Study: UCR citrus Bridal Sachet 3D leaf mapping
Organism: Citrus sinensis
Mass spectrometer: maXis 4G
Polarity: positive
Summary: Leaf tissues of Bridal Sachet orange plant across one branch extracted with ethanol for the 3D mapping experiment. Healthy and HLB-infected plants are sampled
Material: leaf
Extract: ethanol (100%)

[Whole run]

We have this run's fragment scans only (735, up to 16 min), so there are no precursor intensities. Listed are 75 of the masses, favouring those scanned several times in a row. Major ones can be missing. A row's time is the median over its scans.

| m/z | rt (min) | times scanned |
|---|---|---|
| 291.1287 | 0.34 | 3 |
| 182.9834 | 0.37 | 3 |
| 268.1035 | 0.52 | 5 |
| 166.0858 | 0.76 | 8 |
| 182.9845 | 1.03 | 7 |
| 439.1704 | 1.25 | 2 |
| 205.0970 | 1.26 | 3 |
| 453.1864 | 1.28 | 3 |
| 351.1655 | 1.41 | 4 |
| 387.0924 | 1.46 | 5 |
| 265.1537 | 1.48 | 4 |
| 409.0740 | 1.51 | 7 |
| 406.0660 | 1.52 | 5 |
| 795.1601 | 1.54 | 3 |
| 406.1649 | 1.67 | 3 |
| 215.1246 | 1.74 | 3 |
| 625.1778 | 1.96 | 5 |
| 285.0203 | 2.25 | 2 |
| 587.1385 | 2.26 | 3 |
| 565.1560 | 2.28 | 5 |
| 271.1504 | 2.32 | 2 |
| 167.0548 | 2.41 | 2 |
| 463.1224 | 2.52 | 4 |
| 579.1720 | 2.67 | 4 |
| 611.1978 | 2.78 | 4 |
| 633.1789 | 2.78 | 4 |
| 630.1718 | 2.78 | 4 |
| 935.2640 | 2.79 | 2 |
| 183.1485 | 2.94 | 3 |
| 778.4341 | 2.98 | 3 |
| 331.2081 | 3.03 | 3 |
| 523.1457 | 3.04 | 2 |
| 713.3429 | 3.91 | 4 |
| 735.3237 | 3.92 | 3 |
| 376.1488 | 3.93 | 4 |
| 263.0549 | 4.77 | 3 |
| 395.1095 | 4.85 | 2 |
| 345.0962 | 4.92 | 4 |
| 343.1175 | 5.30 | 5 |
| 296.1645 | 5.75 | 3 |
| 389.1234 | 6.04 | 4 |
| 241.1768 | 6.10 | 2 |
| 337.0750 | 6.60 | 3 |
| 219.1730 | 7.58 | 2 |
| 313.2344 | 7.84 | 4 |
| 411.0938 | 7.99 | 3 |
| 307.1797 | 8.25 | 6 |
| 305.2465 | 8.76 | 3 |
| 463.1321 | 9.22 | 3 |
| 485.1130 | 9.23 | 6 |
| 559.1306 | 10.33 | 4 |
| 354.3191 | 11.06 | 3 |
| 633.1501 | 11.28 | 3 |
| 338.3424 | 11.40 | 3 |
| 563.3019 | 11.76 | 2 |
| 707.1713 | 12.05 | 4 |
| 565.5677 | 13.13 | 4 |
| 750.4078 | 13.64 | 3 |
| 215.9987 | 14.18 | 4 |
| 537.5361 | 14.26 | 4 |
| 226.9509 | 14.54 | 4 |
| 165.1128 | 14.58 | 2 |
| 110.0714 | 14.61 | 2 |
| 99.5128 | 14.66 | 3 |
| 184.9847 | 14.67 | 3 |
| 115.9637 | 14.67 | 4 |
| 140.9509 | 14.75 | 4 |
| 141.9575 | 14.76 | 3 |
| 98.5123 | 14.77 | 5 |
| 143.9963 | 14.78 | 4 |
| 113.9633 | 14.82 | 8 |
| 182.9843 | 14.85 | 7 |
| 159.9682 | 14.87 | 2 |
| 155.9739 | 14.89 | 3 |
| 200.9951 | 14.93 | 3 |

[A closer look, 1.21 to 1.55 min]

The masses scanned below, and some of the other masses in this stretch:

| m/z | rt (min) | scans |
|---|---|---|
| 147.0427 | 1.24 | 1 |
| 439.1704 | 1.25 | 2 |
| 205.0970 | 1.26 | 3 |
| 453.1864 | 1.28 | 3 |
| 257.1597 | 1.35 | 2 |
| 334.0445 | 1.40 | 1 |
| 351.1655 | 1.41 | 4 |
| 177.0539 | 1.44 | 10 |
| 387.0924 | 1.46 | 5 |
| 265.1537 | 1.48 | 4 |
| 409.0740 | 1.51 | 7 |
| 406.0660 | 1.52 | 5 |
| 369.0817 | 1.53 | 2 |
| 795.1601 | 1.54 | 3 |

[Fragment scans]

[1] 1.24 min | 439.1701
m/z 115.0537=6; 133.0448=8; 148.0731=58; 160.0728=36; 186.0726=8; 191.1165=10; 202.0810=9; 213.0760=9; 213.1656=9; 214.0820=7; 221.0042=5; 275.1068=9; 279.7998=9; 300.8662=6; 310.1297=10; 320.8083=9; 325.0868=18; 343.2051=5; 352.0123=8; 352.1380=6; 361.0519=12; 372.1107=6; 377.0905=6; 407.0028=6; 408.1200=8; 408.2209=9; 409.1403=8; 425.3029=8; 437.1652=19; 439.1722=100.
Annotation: Likely formula C20H26N2O9 ([M+H]+, ion C20H27N2O9+). A better scan would help confirm this.
Peaks: 115.0537 = C9H7+ | 191.1165 = C11H15N2O+ | 213.0760 = C10H13O5+ | 221.0042 = C5H5N2O8+ | 352.1380 = C17H22NO7+ (loss of C3H5NO2)
Possible structures for C20H26N2O9 [M+H]+ (probability): 0.16 CNCCc1c[nH]c2ccc(OC3OC(COC(=O)CC(=O)O)C(O)C(O)C3O)cc12 (in silico) | 0.84 none of these

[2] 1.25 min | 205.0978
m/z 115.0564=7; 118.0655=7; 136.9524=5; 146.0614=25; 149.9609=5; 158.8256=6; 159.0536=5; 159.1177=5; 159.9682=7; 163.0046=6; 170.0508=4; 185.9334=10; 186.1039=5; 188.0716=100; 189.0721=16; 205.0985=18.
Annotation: Likely formula C11H12N2O2 ([M+H]+, ion C11H13N2O2+). A better scan would help confirm this.
Peaks: 118.0655 = C8H8N+ (loss of C3H5NO2) | 159.0536 = C9H7N2O+ (loss of C2H6O) | 188.0716 = C11H10NO2+ (loss of NH3) | 205.0985 = C11H13N2O2+ (precursor)
Possible structures for C11H12N2O2 [M+H]+ (probability): 0.37 Tryptophan, NC(Cc1c[nH]c2ccccc12)C(=O)O | 0.18 2-(1H-indol-3-ylmethylamino)acetic acid, O=C(O)CNCc1c[nH]c2ccccc12 | 0.45 none of these

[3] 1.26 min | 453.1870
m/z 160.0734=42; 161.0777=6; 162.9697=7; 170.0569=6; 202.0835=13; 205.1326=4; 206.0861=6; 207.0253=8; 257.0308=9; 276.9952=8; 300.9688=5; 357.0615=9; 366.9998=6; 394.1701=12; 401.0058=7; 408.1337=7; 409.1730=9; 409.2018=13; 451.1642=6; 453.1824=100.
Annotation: Likely formula C21H28N2O9 ([M+H]+, ion C21H29N2O9+). A better scan would help confirm this.
Peaks: 205.1326 = C12H17N2O+ | 207.0253 = C5H7N2O7+ | 453.1824 = C21H29N2O9+ (precursor)
Possible structures for C21H28N2O9 [M+H]+ (probability): 0.10 CN(C)CCc1c[nH]c2ccc(OC3OC(COC(=O)CC(=O)O)C(O)C(O)C3O)cc12 (in silico) | 0.05 CN(C)CCc1c[nH]c2cccc(OC3OC(COC(=O)CC(=O)O)C(O)C(O)C3O)c12 (in silico) | 0.85 none of these

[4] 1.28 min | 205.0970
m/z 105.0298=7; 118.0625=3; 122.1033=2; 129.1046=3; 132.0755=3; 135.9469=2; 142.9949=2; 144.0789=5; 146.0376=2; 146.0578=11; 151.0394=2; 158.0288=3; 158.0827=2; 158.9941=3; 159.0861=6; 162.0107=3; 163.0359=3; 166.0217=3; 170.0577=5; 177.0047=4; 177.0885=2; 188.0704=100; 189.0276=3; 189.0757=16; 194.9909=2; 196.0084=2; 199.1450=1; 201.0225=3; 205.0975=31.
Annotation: [M+H]+ of C11H12N2O2, probably Tryptophan, NC(Cc1c[nH]c2ccccc12)C(=O)O. Likely class: Indoles and derivatives. A better scan would help confirm this.
Peaks: 144.0789 = C10H10N+ (loss of CH3NO2) | 188.0704 = C11H10NO2+ (loss of NH3) | 205.0975 = C11H13N2O2+ (precursor)
Possible structures for C11H12N2O2 [M+H]+ (probability): 0.72 Tryptophan, NC(Cc1c[nH]c2ccccc12)C(=O)O | 0.28 none of these

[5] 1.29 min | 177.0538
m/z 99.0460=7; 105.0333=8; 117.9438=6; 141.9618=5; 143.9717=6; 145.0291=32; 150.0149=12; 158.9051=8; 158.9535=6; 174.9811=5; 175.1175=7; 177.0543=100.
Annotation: Composition C10H9O3+; not identified further. A better scan would help confirm this.

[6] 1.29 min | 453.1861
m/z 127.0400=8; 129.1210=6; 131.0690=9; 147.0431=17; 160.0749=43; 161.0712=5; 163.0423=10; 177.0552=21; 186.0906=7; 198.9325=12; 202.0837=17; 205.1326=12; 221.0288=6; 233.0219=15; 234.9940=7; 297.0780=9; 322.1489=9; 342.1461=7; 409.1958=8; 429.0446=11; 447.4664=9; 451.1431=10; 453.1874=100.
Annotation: Likely formula C21H28N2O9 ([M+H]+, ion C21H29N2O9+). A better scan would help confirm this.
Peaks: 127.0400 = C6H7O3+ | 131.0690 = C6H11O3+ | 147.0431 = C9H7O2+ | 160.0749 = C10H10NO+ | 161.0712 = C9H9N2O+ | 177.0552 = C10H9O3+ | 186.0906 = C12H12NO+ | 202.0837 = C12H12NO2+ | 205.1326 = C12H17N2O+ | 221.0288 = C7H9O8+ | 322.1489 = C13H24NO8+ (loss of C8H5NO) | 409.1958 = C20H29N2O7+ (loss of CO2) | 453.1874 = C21H29N2O9+ (precursor)
Possible structures for C21H28N2O9 [M+H]+ (probability): 0.10 CN(C)CCc1c[nH]c2ccc(OC3OC(COC(=O)CC(=O)O)C(O)C(O)C3O)cc12 (in silico) | 0.05 CN(C)CCc1c[nH]c2cccc(OC3OC(COC(=O)CC(=O)O)C(O)C(O)C3O)c12 (in silico) | 0.85 none of these

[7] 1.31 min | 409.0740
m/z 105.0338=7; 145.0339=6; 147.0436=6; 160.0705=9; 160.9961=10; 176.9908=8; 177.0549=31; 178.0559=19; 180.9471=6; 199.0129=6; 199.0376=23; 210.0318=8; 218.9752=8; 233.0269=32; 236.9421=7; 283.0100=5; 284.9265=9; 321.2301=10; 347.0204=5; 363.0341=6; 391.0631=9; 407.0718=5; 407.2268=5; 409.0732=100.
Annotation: [M+Na]+ of C16H18O11, probably O-Feruloylgalactaric acid, COc1cc(C=CC(=O)OC(C(=O)O)C(O)C(O)C(O)C(=O)O)ccc1O. Likely class: Organooxygen compounds. A better scan would help confirm this.
Peaks: 105.0338 = C7H5O+ | 147.0436 = C9H7O2+ coumaroyl acylium | 177.0549 = C10H9O3+ feruloyl acylium | 283.0100 = C11H7O9+ (loss of C5H11NaO2) | 363.0341 = C14H12NaO10+ (loss of C2H6O) | 391.0631 = C16H16NaO10+ (loss of H2O) | 409.0732 = C16H18NaO11+ (precursor)
Possible structures for C16H18O11 [M+Na]+ (probability): 0.80 O-Feruloylgalactaric acid, COc1cc(C=CC(=O)OC(C(=O)O)C(O)C(O)C(O)C(=O)O)ccc1O | 0.20 none of these

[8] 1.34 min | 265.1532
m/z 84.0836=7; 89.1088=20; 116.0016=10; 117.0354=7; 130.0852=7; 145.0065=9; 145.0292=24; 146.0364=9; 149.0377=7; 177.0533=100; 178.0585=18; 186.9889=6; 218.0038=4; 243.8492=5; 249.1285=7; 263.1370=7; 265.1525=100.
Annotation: Tentatively Feruloylputrescine, COc1cc(C=CC(=O)NCCCCN)ccc1O (C14H20N2O3, [M+H]+). Likely class: Cinnamic acids and derivatives. A better scan would help confirm this.
Peaks: 130.0852 = C6H12NO2+ (loss of C8H9NO) | 145.0292 = C9H5O2+ | 177.0533 = C10H9O3+ (loss of C4H12N2) | 265.1525 = C14H21N2O3+ (precursor)
Possible structures for C14H20N2O3 [M+H]+ (probability): 0.56 Feruloylputrescine, COc1cc(C=CC(=O)NCCCCN)ccc1O | 0.06 COc1ccc(C=CC(=O)NCCCCN)cc1O | 0.38 none of these

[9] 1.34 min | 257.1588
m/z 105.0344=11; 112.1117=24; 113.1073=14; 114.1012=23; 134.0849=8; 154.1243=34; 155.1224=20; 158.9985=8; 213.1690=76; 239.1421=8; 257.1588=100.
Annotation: Likely formula C11H20N4O3 ([M+H]+, ion C11H21N4O3+). A better scan would help confirm this.
Peaks: 105.0344 = C7H5O+ | 112.1117 = C7H14N+ (loss of C4H7N3O3) | 113.1073 = C6H13N2+ (loss of C5H8N2O3) | 114.1012 = C5H12N3+ (loss of C6H9NO3) | 213.1690 = C10H21N4O+ (loss of CO2) | 257.1588 = C11H21N4O3+ (precursor)

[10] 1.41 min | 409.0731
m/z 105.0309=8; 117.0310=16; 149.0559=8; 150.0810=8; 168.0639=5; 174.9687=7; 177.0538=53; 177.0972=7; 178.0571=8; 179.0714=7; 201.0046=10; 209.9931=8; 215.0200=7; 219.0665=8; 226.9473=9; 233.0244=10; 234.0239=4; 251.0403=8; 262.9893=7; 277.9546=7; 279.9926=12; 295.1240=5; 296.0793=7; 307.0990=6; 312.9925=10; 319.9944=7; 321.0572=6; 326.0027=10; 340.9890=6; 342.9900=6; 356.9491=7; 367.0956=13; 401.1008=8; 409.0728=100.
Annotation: Composition C16H18NaO11+; not identified further. A better scan would help confirm this.

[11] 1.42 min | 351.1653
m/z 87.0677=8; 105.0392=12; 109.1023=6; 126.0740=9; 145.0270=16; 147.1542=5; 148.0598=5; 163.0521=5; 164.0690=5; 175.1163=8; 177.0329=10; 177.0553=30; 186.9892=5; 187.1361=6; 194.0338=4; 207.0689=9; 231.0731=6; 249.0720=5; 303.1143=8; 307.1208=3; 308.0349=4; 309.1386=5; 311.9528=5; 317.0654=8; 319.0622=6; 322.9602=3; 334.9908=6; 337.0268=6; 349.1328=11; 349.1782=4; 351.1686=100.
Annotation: Likely formula C16H22N4O5 ([M+H]+, ion C16H23N4O5+). A better scan would help confirm this.
Peaks: 109.1023 = C8H13+ | 145.0270 = C9H5O2+ | 148.0598 = C5H10NO4+ | 163.0521 = C13H7+ | 164.0690 = C9H10NO2+ (loss of C7H13N3O3) | 177.0553 = C10H9O3+ (loss of C6H14N4O2) | 231.0731 = C7H11N4O5+ (loss of C9H12) | 351.1686 = C16H23N4O5+ (precursor)
Possible structures for C16H22N4O5 [M+H]+ (probability): 0.09 COc1cc(C=CC(=O)NC(CCCNC(=N)N)C(=O)O)ccc1O (in silico) | 0.05 COc1cc(C=CC(=O)OC(=O)C(N)CCCN=C(N)N)ccc1O | 0.86 none of these

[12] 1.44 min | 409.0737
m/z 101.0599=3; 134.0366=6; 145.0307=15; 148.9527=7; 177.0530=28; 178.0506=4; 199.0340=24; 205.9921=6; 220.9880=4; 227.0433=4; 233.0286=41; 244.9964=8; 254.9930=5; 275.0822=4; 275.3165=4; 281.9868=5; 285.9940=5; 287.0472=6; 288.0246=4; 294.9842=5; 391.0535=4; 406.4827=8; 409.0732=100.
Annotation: Tentatively O-Feruloylgalactaric acid, COc1cc(C=CC(=O)OC(C(=O)O)C(O)C(O)C(O)C(=O)O)ccc1O (C16H18O11, [M+Na]+).
Peaks: 101.0599 = C5H9O2+ | 199.0340 = C10H8NaO3+ | 233.0286 = C8H9O8+ (loss of C8H9NaO3) | 409.0732 = C16H18NaO11+ (precursor)
Possible structures for C16H18O11 [M+Na]+ (probability): 0.65 O-Feruloylgalactaric acid, COc1cc(C=CC(=O)OC(C(=O)O)C(O)C(O)C(O)C(=O)O)ccc1O | 0.35 none of these

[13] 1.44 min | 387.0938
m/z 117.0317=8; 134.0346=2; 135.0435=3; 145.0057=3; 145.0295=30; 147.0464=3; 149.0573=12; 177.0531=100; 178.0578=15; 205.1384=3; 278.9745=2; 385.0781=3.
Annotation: Appears at about the same time as scan 7, and the two masses fit one molecule, C16H18O11, as [M+Na]+ there and [M+H]+ here. That would make the ion C16H19O11+.
Peaks: 117.0317 = C8H5O+ | 177.0531 = C10H9O3+
Possible structures for C16H18O11 [M+H]+ (probability): 0.26 O-Feruloylgalactaric acid, COc1cc(C=CC(=O)OC(C(=O)O)C(O)C(O)C(O)C(=O)O)ccc1O | 0.74 none of these

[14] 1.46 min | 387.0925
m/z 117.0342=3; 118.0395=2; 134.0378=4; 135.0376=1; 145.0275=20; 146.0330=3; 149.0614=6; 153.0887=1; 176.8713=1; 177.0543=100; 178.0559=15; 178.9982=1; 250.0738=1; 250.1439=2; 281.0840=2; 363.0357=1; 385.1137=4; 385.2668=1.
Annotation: Appears at about the same time as scan 7, and the two masses fit one molecule, C16H18O11, as [M+Na]+ there and [M+H]+ here. Tentatively O-Feruloylgalactaric acid, COc1cc(C=CC(=O)OC(C(=O)O)C(O)C(O)C(O)C(=O)O)ccc1O (C16H18O11, [M+H]+).
Peaks: 145.0275 = C9H5O2+ | 177.0543 = C10H9O3+
Possible structures for C16H18O11 [M+H]+ (probability): 0.50 O-Feruloylgalactaric acid, COc1cc(C=CC(=O)OC(C(=O)O)C(O)C(O)C(O)C(=O)O)ccc1O | 0.50 none of these

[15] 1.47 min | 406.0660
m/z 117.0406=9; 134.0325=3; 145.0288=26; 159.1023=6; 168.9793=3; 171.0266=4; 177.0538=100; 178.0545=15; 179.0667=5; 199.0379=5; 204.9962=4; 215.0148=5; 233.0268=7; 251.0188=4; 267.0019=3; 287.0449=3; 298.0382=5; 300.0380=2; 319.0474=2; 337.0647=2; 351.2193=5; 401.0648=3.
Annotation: No confident formula. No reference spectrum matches.

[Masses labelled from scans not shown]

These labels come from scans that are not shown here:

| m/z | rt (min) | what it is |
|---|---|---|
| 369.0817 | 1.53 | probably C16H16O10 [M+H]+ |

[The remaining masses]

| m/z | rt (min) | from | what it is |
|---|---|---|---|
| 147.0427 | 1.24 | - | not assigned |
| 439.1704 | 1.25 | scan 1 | probably C20H26N2O9 [M+H]+ |
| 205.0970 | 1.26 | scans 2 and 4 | likely Tryptophan, C11H12N2O2 [M+H]+ |
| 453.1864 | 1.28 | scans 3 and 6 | probably C21H28N2O9 [M+H]+ |
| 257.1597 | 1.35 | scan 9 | probably C11H20N4O3 [M+H]+ |
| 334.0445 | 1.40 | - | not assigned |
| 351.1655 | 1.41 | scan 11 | probably C16H22N4O5 [M+H]+ |
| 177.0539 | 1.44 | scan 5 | probably C10H9O3+ |
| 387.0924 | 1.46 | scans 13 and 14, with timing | probably [M+H]+ of the molecule that gives 409.0740 (likely O-Feruloylgalactaric acid) |
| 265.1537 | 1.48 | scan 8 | tentatively Feruloylputrescine, C14H20N2O3 [M+H]+ |
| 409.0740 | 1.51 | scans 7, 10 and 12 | likely O-Feruloylgalactaric acid, C16H18O11 [M+Na]+ |
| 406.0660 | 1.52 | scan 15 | not assigned |
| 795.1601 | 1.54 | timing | probably [2M+Na]+ of the molecule that gives 409.0740 (likely O-Feruloylgalactaric acid) |

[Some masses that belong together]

- At 1.51 min, 3 masses probably come from one molecule, likely O-Feruloylgalactaric acid (C16H18O11): 409.0740 [M+Na]+, 387.0924 [M+H]+ and 795.1601 [2M+Na]+.